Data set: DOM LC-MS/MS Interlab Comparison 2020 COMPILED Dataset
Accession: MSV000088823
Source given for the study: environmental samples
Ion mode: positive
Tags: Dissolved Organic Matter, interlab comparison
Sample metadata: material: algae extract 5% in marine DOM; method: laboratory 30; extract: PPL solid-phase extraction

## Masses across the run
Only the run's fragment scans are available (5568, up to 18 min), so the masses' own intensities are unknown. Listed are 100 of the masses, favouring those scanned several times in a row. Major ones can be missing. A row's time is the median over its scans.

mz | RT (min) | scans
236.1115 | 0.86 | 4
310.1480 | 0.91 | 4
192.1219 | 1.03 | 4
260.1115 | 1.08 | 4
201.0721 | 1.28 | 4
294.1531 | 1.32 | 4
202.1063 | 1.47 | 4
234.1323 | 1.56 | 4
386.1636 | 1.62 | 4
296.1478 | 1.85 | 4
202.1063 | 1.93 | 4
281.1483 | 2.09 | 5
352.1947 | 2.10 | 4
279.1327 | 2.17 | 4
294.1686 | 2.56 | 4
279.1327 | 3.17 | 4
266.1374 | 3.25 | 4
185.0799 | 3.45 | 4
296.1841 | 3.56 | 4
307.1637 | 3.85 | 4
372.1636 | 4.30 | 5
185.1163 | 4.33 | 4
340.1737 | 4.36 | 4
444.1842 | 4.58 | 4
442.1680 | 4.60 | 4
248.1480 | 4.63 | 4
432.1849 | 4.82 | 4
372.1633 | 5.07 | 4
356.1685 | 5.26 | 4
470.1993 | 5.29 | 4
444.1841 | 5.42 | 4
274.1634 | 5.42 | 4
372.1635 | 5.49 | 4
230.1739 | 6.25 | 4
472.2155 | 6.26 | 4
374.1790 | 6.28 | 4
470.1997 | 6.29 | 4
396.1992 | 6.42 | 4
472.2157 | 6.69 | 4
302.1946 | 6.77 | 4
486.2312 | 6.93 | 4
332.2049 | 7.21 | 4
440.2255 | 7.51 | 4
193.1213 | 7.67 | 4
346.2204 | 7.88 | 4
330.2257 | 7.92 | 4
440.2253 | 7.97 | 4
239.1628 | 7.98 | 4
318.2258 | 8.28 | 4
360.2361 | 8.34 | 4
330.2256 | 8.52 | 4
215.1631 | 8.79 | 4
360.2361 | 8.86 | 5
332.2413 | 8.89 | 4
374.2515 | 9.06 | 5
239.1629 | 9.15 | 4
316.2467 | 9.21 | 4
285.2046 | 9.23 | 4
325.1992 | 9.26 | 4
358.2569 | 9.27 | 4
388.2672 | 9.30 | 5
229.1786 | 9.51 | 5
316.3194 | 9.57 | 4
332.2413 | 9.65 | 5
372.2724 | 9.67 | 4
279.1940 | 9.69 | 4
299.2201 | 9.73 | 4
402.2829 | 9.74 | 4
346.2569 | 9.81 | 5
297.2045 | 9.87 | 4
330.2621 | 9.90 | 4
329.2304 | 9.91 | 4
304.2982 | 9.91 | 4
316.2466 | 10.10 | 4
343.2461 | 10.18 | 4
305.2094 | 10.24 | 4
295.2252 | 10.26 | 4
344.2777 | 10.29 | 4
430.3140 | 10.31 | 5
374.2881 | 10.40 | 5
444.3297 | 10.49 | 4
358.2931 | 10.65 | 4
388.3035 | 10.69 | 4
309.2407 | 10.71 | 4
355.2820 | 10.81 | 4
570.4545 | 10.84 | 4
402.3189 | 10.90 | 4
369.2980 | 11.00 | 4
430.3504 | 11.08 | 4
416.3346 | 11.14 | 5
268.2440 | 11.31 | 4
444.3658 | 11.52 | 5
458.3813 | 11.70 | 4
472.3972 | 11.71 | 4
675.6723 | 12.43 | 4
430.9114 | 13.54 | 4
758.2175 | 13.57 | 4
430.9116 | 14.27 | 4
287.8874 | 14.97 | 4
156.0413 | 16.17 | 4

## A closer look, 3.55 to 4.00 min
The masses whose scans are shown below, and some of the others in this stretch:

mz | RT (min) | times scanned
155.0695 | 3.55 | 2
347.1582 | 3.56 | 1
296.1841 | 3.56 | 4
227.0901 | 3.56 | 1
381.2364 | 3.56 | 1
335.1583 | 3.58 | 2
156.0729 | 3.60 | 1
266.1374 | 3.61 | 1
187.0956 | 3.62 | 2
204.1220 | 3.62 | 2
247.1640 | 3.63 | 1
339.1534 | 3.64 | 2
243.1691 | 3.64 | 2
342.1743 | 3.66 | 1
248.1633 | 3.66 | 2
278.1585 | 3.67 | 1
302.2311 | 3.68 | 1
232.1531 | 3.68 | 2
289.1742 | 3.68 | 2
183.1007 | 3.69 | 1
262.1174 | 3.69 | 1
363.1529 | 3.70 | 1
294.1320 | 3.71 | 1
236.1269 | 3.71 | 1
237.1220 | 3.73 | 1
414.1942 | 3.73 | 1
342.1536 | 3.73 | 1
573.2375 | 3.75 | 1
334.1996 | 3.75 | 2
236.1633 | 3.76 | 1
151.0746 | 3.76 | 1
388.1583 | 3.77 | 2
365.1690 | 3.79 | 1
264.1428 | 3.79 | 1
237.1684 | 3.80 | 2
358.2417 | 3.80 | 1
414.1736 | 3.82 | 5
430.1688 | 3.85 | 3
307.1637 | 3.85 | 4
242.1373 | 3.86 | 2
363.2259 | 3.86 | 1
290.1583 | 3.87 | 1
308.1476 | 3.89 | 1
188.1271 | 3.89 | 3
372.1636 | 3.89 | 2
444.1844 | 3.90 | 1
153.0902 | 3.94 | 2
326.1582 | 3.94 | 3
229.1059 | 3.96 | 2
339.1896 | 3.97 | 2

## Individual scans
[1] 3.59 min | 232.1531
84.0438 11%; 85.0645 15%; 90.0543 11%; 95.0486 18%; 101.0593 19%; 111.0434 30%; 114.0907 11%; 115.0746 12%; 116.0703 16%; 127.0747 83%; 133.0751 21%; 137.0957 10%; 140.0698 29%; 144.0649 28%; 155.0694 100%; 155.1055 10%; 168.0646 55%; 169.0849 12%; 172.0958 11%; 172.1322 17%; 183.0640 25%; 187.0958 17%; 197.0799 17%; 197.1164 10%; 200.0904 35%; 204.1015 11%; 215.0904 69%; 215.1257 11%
Tentative composition C11H22NO4+.
Peak assignments: 215.1257 C11H19O4+ (NH3 lost); 197.1164 C11H17O3+ (H2O + NH3 lost); 187.0958 C9H15O4+ (C2H7N lost); 172.1322 C9H18NO2+ (C2H4O2 lost); 172.0958 C8H14NO3+ (C3H8O lost); 169.0849 C9H13O3+; 155.1055 C9H15O2+ (C2H7NO2 lost); 155.0694 C8H11O3+; 137.0957 C9H13O+; 127.0747 C7H11O2+ (C4H11NO2 lost); 115.0746 C6H11O2+ (C5H11NO2 lost); 111.0434 C6H7O2+; 101.0593 C5H9O2+ (C6H13NO2 lost); 95.0486 C6H7O+; 85.0645 C5H9O+ (C6H13NO3 lost)

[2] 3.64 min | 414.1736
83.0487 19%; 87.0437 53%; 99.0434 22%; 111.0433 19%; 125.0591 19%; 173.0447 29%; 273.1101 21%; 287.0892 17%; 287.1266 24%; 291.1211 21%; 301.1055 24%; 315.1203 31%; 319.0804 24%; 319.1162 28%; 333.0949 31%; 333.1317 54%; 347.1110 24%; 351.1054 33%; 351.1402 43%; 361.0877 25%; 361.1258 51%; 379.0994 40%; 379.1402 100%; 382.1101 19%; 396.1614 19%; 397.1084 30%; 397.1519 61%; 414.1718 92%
Likely formula C19H24O9 ([M+NH4]+, ion C19H28NO9+).
Peak assignments: 414.1718 precursor; 361.1258 C19H21O7+ (2 H2O + NH3 lost); 351.1054 C17H19O8+; 347.1110 C18H19O7+; 333.1317 C18H21O6+; 333.0949 C17H17O7+; 319.1162 C17H19O6+; 315.1203 C18H19O5+; 301.1055 C17H17O5+; 291.1211 C16H19O5+ (C3H9NO4 lost); 287.1266 C17H19O4+; 287.0892 C16H15O5+; 273.1101 C16H17O4+; 125.0591 C7H9O2+; 111.0433 C6H7O2+; 99.0434 C5H7O2+; 87.0437 C4H7O2+; 83.0487 C5H7O+

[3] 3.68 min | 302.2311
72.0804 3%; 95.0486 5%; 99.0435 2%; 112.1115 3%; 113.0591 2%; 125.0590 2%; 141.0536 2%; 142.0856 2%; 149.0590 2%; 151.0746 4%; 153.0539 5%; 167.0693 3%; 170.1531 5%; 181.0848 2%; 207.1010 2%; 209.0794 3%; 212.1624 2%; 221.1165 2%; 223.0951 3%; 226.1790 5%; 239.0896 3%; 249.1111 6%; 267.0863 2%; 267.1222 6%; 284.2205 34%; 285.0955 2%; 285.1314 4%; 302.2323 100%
Tentative composition C16H32NO4+. The call may need more than this one scan.
Peak assignments: 302.2323 precursor; 284.2205 C16H30NO3+ (H2O lost); 226.1790 C13H24NO2+ (C3H8O2 lost); 212.1624 C12H22NO2+ (C4H10O2 lost); 170.1531 C10H20NO+ (C6H12O3 lost); 153.0539 C8H9O3+; 151.0746 C9H11O2+; 149.0590 C9H9O2+; 141.0536 C7H9O3+; 125.0590 C7H9O2+; 113.0591 C6H9O2+ (C10H23NO2 lost); 99.0435 C5H7O2+; 95.0486 C6H7O+

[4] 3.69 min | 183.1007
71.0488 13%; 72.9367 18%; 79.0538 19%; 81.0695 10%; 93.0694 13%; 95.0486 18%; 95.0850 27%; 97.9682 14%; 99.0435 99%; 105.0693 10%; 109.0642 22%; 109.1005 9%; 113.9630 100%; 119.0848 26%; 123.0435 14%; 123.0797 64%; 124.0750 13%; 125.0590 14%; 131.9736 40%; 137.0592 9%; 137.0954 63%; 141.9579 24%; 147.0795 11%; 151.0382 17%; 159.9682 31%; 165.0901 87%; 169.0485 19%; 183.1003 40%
Likely formula C10H14O3 ([M+H]+, ion C10H15O3+).
Peak assignments: 183.1003 precursor; 165.0901 C10H13O2+ (H2O lost); 147.0795 C10H11O+ (2 H2O lost); 137.0954 C9H13O+ (CH2O2 lost); 137.0592 C8H9O2+ (C2H6O lost); 125.0590 C7H9O2+ (C3H6O lost); 123.0797 C8H11O+ (C2H4O2 lost); 123.0435 C7H7O2+ (C3H8O lost); 119.0848 C9H11+ (CH2O2 + H2O lost); 109.1005 C8H13+ (C2H2O3 lost); 109.0642 C7H9O+ (C3H6O2 lost); 105.0693 C8H9+ (C2H6O3 lost); 99.0435 C5H7O2+ (C5H8O lost); 95.0850 C7H11+ (C3H4O3 lost); 95.0486 C6H7O+ (C4H8O2 lost); 93.0694 C7H9+ (C3H6O3 lost); 81.0695 C6H9+ (C4H6O3 lost); 79.0538 C6H7+ (C4H8O3 lost); 71.0488 C4H7O+ (C6H8O2 lost)

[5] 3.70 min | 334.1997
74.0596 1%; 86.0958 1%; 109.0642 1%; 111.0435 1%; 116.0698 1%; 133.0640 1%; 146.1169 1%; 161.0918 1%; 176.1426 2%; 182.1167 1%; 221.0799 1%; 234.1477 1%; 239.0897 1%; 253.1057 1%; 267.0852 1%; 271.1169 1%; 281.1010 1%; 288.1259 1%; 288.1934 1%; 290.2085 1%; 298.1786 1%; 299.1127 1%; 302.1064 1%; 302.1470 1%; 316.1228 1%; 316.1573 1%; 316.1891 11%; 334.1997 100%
Likely formula C19H27NO4 ([M+H]+, ion C19H28NO4+).
Peak assignments: 334.1997 precursor; 316.1891 C19H26NO3+ (H2O lost); 298.1786 C19H24NO2+ (2 H2O lost); 288.1934 C18H26NO2+ (CH2O2 lost); 234.1477 C14H20NO2+ (C5H8O2 lost); 221.0799 C12H13O4+ (C7H15N lost); 182.1167 C10H16NO2+ (C9H12O2 lost); 176.1426 C12H18N+ (C7H10O4 lost); 146.1169 C7H16NO2+ (C12H12O2 lost); 133.0640 C9H9O+; 116.0698 C5H10NO2+; 111.0435 C6H7O2+; 109.0642 C7H9O+; 86.0958 C5H12N+; 74.0596 C3H8NO+

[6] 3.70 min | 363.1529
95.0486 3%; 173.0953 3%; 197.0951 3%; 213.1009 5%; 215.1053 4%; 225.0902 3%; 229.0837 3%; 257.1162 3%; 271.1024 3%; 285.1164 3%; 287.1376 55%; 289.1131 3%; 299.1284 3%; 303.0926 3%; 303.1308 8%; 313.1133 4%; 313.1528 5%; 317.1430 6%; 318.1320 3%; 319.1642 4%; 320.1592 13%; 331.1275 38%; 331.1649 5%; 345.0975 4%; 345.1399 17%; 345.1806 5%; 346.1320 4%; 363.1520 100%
Likely formula C18H22N2O6 ([M+H]+, ion C18H23N2O6+).
Peak assignments: 363.1520 precursor; 331.1275 C17H19N2O5+ (CH4O lost); 319.1642 C17H23N2O4+ (CO2 lost); 318.1320 C17H20NO5+ (CH3NO lost); 287.1376 C16H19N2O3+ (C2H4O3 lost); 257.1162 C16H17O3+ (C2H6N2O3 lost); 229.0837 C14H13O3+ (C4H10N2O3 lost); 225.0902 C15H13O2+ (C3H10N2O4 lost); 215.1053 C14H15O2+ (C4H8N2O4 lost); 213.1009 C13H13N2O+ (C5H10O5 lost); 197.0951 C14H13O+ (C4H10N2O5 lost); 173.0953 C12H13O+ (C6H10N2O5 lost); 95.0486 C6H7O+

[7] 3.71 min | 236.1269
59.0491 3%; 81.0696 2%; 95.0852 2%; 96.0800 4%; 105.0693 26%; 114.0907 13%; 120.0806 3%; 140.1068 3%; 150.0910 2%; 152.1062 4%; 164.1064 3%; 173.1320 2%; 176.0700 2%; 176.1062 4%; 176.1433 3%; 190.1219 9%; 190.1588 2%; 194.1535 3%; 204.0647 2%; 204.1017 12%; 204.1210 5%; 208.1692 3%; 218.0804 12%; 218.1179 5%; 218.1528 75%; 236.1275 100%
Likely formula C13H17NO3 ([M+H]+, ion C13H18NO3+).

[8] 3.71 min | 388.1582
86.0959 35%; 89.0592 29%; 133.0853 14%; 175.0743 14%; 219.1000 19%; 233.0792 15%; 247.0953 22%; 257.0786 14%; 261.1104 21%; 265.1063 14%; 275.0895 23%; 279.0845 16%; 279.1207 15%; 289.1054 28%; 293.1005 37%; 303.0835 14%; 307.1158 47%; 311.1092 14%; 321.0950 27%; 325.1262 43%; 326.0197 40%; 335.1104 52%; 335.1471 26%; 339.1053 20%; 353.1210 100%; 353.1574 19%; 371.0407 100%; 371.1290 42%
The ion is C17H26NO9+.
Peak assignments: 353.1210 C17H21O8+ (H2O + NH3 lost); 339.1053 C16H19O8+; 335.1104 C17H19O7+ (2 H2O + NH3 lost); 325.1262 C16H21O7+ (CH5NO2 lost); 321.0950 C16H17O7+; 307.1158 C16H19O6+; 293.1005 C15H17O6+; 289.1054 C16H17O5+; 279.1207 C15H19O5+ (C2H7NO4 lost); 279.0845 C14H15O6+; 275.0895 C15H15O5+; 265.1063 C14H17O5+ (C3H9NO4 lost); 261.1104 C15H17O4+; 257.0786 C15H13O4+; 247.0953 C14H15O4+; 219.1000 C13H15O3+ (C4H11NO6 lost); 175.0743 C11H11O2+; 133.0853 C6H13O3+; 89.0592 C4H9O2+

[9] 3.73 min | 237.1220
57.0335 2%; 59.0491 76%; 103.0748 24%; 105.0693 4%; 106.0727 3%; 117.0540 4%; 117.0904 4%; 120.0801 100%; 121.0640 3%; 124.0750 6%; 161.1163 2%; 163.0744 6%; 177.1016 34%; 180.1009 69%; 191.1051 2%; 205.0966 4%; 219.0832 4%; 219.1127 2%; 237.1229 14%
[M+H]+ of C12H16N2O3; a weak lead is methyl (2S)-2-[(2-aminoacetyl)amino]-3-phenylpropanoate, COC(=O)C(Cc1ccccc1)NC(=O)CN or something close to it.
Peak assignments: 237.1229 precursor; 205.0966 C11H13N2O2+ (CH4O lost); 180.1009 C10H14NO2+ (C2H3NO lost); 177.1016 C10H13N2O+ (C2H4O2 lost); 163.0744 C10H11O2+ (C2H6N2O lost); 124.0750 C7H10NO+ (C5H7NO2 lost); 120.0801 C8H10N+ (C4H7NO3 lost); 117.0904 C6H13O2+ (C6H4N2O lost); 103.0748 C5H11O2+ (C7H6N2O lost); 59.0491 C3H7O+ (C9H10N2O2 lost)

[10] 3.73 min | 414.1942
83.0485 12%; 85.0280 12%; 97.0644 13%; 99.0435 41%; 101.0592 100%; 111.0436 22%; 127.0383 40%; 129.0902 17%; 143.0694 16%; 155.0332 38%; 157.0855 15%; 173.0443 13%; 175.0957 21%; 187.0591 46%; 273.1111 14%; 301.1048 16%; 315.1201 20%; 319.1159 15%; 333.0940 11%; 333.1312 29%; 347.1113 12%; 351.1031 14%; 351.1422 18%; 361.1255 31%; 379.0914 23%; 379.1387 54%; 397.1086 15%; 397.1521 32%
Likely formula C16H28O11 ([M+NH4]+, ion C16H32NO11+). A better scan would help confirm this.
Peak assignments: 187.0591 C8H11O5+; 175.0957 C8H15O4+; 173.0443 C7H9O5+; 157.0855 C8H13O3+; 155.0332 C7H7O4+; 143.0694 C7H11O3+; 129.0902 C7H13O2+; 127.0383 C6H7O3+; 111.0436 C6H7O2+; 101.0592 C5H9O2+; 99.0435 C5H7O2+; 97.0644 C6H9O+; 85.0280 C4H5O2+; 83.0485 C5H7O+

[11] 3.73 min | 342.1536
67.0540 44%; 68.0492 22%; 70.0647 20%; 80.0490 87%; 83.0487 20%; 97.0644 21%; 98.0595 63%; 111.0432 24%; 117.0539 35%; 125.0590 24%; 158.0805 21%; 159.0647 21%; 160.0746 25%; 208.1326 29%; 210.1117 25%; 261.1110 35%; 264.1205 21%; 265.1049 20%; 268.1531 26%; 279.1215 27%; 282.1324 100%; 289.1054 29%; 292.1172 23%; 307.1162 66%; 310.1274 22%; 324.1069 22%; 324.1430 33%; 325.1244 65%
Neutral losses: H2O to 324.1430, H2O + NH3 to 307.1162, C2H4O2 to 282.1324, C2H2O3 to 268.1531. Formula candidates: C16H24NO7+, score 0.84. Assuming C16H24NO7+: assigned product ions: 324.1430 C16H22NO6+, 310.1274 C15H20NO6+, 307.1162 C16H19O6+, 292.1172 C15H18NO5+, 289.1054 C16H17O5+, 282.1324 C14H20NO5+, 279.1215 C15H19O5+, 268.1531 C14H22NO4+, 265.1049 C14H17O5+, 261.1110 C15H17O4+, 210.1117 C11H16NO3+, 208.1326 C12H18NO2+, 160.0746 C10H10NO+, 159.0647 C7H11O4+, 158.0805 C7H12NO3+, 125.0590 C7H9O2+, 117.0539 C5H9O3+, 111.0432 C6H7O2+, 97.0644 C6H9O+, 83.0487 C5H7O+, 67.0540 C5H7+. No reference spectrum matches.

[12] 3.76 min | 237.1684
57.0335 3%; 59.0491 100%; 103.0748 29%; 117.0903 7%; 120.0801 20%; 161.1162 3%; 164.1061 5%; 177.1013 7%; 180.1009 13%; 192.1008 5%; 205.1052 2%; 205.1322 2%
Formula candidates: C11H25O5+, score 0.50. Top candidate: [M+H]+ of C11H24O5. Assuming C11H25O5+: assigned product ions: 117.0903 C6H13O2+, 103.0748 C5H11O2+, 59.0491 C3H7O+. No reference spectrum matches.

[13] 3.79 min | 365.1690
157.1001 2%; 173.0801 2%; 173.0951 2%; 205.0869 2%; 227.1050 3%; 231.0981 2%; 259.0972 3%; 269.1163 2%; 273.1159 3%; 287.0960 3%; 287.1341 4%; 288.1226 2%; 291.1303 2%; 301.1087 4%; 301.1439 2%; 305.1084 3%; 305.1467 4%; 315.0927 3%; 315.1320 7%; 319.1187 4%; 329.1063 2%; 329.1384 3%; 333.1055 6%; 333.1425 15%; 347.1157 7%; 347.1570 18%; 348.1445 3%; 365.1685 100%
Tentative composition C18H25N2O6+. A better scan would help confirm this.

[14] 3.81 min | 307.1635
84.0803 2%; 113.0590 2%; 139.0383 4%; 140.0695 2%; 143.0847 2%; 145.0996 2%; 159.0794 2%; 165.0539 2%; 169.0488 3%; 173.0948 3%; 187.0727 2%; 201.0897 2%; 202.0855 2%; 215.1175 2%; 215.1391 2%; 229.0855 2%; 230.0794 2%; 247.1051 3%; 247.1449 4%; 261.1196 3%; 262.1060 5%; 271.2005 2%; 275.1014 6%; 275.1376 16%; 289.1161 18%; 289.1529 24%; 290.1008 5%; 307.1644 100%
Likely formula C16H22N2O4 ([M+H]+, ion C16H23N2O4+).
Peak assignments: 307.1644 precursor; 289.1529 C16H21N2O3+ (H2O lost); 275.1376 C15H19N2O3+ (CH4O lost); 262.1060 C14H16NO4+ (C2H7N lost); 230.0794 C13H12NO3+; 229.0855 C14H13O3+; 215.1175 C13H15N2O+ (C3H8O3 lost); 202.0855 C12H12NO2+ (C4H11NO2 lost); 201.0897 C13H13O2+ (C3H10N2O2 lost); 173.0948 C12H13O+ (C4H10N2O3 lost); 169.0488 C8H9O4+ (C8H14N2 lost); 165.0539 C9H9O3+ (C7H14N2O lost); 159.0794 C11H11O+ (C5H12N2O3 lost); 145.0996 C11H13+ (C5H10N2O4 lost); 143.0847 C11H11+ (C5H12N2O4 lost); 140.0695 C7H10NO2+ (C9H13NO2 lost); 139.0383 C7H7O3+ (C9H16N2O lost); 113.0590 C6H9O2+ (C10H14N2O2 lost); 84.0803 C5H10N+

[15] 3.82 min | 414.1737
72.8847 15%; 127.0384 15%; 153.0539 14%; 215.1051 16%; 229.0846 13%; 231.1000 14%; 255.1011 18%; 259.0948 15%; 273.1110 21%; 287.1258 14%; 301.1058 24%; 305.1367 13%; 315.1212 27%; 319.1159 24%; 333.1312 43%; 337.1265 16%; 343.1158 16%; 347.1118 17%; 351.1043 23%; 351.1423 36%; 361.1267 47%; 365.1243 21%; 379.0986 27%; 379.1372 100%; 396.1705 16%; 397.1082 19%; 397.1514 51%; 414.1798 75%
Neutral losses: H2O + NH3 to 379.1372. By mass alone: 153.0539 C8H9O3+, 127.0384 C6H7O3+. Formula: undetermined. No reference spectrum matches.

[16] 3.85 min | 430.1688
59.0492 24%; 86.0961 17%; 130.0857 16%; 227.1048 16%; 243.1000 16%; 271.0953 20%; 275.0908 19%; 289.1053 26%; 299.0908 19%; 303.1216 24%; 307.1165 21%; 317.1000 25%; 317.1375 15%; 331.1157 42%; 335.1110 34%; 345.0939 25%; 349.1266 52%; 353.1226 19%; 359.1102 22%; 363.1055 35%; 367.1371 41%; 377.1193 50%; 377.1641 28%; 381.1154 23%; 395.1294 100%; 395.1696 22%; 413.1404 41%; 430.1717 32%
Likely formula C19H24O10 ([M+NH4]+, ion C19H28NO10+).
Peak assignments: 430.1717 precursor; 381.1154 C18H21O9+; 367.1371 C18H23O8+ (CH5NO2 lost); 363.1055 C18H19O8+; 359.1102 C19H19O7+; 349.1266 C18H21O7+; 345.0939 C18H17O7+; 335.1110 C17H19O7+; 331.1157 C18H19O6+; 317.1375 C18H21O5+; 317.1000 C17H17O6+; 307.1165 C16H19O6+ (C3H9NO4 lost); 303.1216 C17H19O5+; 289.1053 C16H17O5+; 271.0953 C16H15O4+; 227.1048 C15H15O2+; 59.0492 C3H7O+

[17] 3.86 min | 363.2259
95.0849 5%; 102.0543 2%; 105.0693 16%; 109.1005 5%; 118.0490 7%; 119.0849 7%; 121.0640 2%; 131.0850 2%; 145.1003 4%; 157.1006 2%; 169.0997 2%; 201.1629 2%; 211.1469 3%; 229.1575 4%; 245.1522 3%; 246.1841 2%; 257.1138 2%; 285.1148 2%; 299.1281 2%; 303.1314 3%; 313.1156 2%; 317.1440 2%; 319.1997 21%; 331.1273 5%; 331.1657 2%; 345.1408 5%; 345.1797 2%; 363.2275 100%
The ion is C20H31N2O4+.
Peak assignments: 363.2275 precursor; 319.1997 C18H27N2O3+ (C2H4O lost); 246.1841 C16H24NO+ (C4H7NO3 lost); 245.1522 C16H21O2+ (C4H10N2O2 lost); 229.1575 C16H21O+ (C4H10N2O3 lost); 211.1469 C16H19+ (C4H12N2O4 lost); 201.1629 C15H21+ (C5H10N2O4 lost); 169.0997 C13H13+ (C7H18N2O4 lost); 157.1006 C12H13+; 145.1003 C11H13+; 131.0850 C10H11+; 121.0640 C8H9O+; 119.0849 C9H11+; 118.0490 C4H8NO3+; 109.1005 C8H13+; 105.0693 C8H9+; 102.0543 C4H8NO2+; 95.0849 C7H11+

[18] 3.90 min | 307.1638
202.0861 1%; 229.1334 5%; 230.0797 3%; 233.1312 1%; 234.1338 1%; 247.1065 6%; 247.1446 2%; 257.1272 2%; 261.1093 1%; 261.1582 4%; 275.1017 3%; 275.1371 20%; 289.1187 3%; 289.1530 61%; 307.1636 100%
Likely formula C16H22N2O4 ([M+H]+, ion C16H23N2O4+).
Peak assignments: 307.1636 precursor; 289.1530 C16H21N2O3+ (H2O lost); 275.1371 C15H19N2O3+ (CH4O lost); 261.1582 C15H21N2O2+ (CH2O2 lost); 247.1065 C13H15N2O3+ (C3H8O lost); 230.0797 C13H12NO3+

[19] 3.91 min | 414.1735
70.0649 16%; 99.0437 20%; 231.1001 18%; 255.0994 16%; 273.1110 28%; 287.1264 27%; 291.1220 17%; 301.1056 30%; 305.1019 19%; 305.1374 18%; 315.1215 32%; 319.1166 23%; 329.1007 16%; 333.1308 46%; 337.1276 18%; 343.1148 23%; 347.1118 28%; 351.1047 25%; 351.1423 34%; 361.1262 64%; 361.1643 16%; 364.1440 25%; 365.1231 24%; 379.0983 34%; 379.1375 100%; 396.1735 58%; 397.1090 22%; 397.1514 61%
Tentative composition C19H28NO9+.
Peak assignments: 379.1375 C19H23O8+ (H2O + NH3 lost); 361.1262 C19H21O7+ (2 H2O + NH3 lost); 351.1423 C18H23O7+ (CH5NO2 lost); 351.1047 C17H19O8+; 343.1148 C19H19O6+; 333.1308 C18H21O6+; 329.1007 C18H17O6+; 319.1166 C17H19O6+; 315.1215 C18H19O5+; 305.1374 C17H21O5+ (C2H7NO4 lost); 301.1056 C17H17O5+; 291.1220 C16H19O5+ (C3H9NO4 lost); 287.1264 C17H19O4+; 273.1110 C16H17O4+; 255.0994 C16H15O3+; 231.1001 C14H15O3+ (C5H13NO6 lost); 99.0437 C5H7O2+

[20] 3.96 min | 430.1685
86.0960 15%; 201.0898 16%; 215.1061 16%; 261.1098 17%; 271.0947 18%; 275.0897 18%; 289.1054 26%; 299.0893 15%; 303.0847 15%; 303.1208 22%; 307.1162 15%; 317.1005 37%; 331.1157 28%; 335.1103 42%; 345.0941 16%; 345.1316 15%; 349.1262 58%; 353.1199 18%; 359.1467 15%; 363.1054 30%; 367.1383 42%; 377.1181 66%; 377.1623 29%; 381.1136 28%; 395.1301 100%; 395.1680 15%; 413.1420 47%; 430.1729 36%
Likely formula C19H24O10 ([M+NH4]+, ion C19H28NO10+).
Peak assignments: 430.1729 precursor; 413.1420 C19H25O10+ (NH3 lost); 363.1054 C18H19O8+; 349.1262 C18H21O7+; 345.0941 C18H17O7+; 335.1103 C17H19O7+; 331.1157 C18H19O6+; 317.1005 C17H17O6+; 307.1162 C16H19O6+ (C3H9NO4 lost); 303.1208 C17H19O5+; 303.0847 C16H15O6+; 299.0893 C17H15O5+; 289.1054 C16H17O5+; 271.0947 C16H15O4+; 261.1098 C15H17O4+ (C4H11NO6 lost); 215.1061 C14H15O2+; 201.0898 C13H13O2+

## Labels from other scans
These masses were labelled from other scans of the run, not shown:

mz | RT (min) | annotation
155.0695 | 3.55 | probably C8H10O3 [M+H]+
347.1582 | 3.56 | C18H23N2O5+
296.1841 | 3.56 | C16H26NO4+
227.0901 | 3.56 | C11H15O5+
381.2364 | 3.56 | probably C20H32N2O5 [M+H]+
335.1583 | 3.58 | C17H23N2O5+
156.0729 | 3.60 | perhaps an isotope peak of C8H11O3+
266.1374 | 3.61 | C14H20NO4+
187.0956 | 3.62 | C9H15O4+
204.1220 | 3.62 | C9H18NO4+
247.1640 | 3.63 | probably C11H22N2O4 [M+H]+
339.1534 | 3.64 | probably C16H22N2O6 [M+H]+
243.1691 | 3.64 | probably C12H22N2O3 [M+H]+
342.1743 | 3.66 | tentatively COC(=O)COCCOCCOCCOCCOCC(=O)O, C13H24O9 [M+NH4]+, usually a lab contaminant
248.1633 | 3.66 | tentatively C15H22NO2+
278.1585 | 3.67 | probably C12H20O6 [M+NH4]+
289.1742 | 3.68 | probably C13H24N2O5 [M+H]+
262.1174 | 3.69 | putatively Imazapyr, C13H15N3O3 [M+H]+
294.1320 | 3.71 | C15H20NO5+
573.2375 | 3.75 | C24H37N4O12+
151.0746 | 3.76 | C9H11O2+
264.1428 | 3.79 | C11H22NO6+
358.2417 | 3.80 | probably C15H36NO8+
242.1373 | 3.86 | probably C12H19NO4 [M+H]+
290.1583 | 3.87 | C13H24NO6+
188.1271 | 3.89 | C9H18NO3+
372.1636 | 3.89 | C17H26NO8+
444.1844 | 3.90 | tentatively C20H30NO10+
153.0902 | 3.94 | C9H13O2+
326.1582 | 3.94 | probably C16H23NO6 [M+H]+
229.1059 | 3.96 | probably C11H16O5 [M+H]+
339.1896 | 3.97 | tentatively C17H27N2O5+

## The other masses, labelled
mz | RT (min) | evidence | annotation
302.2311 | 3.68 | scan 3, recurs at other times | tentatively C16H32NO4+ (perhaps background, or a peak's tail)
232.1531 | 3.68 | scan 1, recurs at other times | tentatively C11H22NO4+ (perhaps background, or a peak's tail)
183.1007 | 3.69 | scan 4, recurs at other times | probably C10H14O3 [M+H]+ (perhaps background, or a peak's tail)
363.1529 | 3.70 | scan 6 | probably C18H22N2O6 [M+H]+
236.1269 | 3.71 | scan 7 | probably C13H17NO3 [M+H]+
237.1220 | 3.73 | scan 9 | tentatively methyl (2S)-2-[(2-aminoacetyl)amino]-3-phenylpropanoate or an isomer, C12H16N2O3 [M+H]+
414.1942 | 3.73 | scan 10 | probably C16H28O11 [M+NH4]+
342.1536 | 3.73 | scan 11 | unassigned
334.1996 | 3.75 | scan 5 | probably C19H27NO4 [M+H]+
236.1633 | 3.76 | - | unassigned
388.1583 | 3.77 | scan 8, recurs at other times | C17H26NO9+ (perhaps background, or a peak's tail)
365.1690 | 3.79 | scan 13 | tentatively C18H25N2O6+
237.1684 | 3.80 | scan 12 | unassigned
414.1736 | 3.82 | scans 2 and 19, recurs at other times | probably C19H24O9 [M+NH4]+ (perhaps background, or a peak's tail)
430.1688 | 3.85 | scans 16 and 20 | probably C19H24O10 [M+NH4]+
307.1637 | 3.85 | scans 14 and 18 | probably C16H22N2O4 [M+H]+
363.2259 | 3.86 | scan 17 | C20H31N2O4+
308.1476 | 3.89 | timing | probably [M+H-H2O]+ of the molecule that gives 326.1582 (C16H23NO6)

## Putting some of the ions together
- At 3.94 min, 2 masses probably come from one molecule, C16H23NO6: 326.1582 [M+H]+ and 308.1476 [M+H-H2O]+.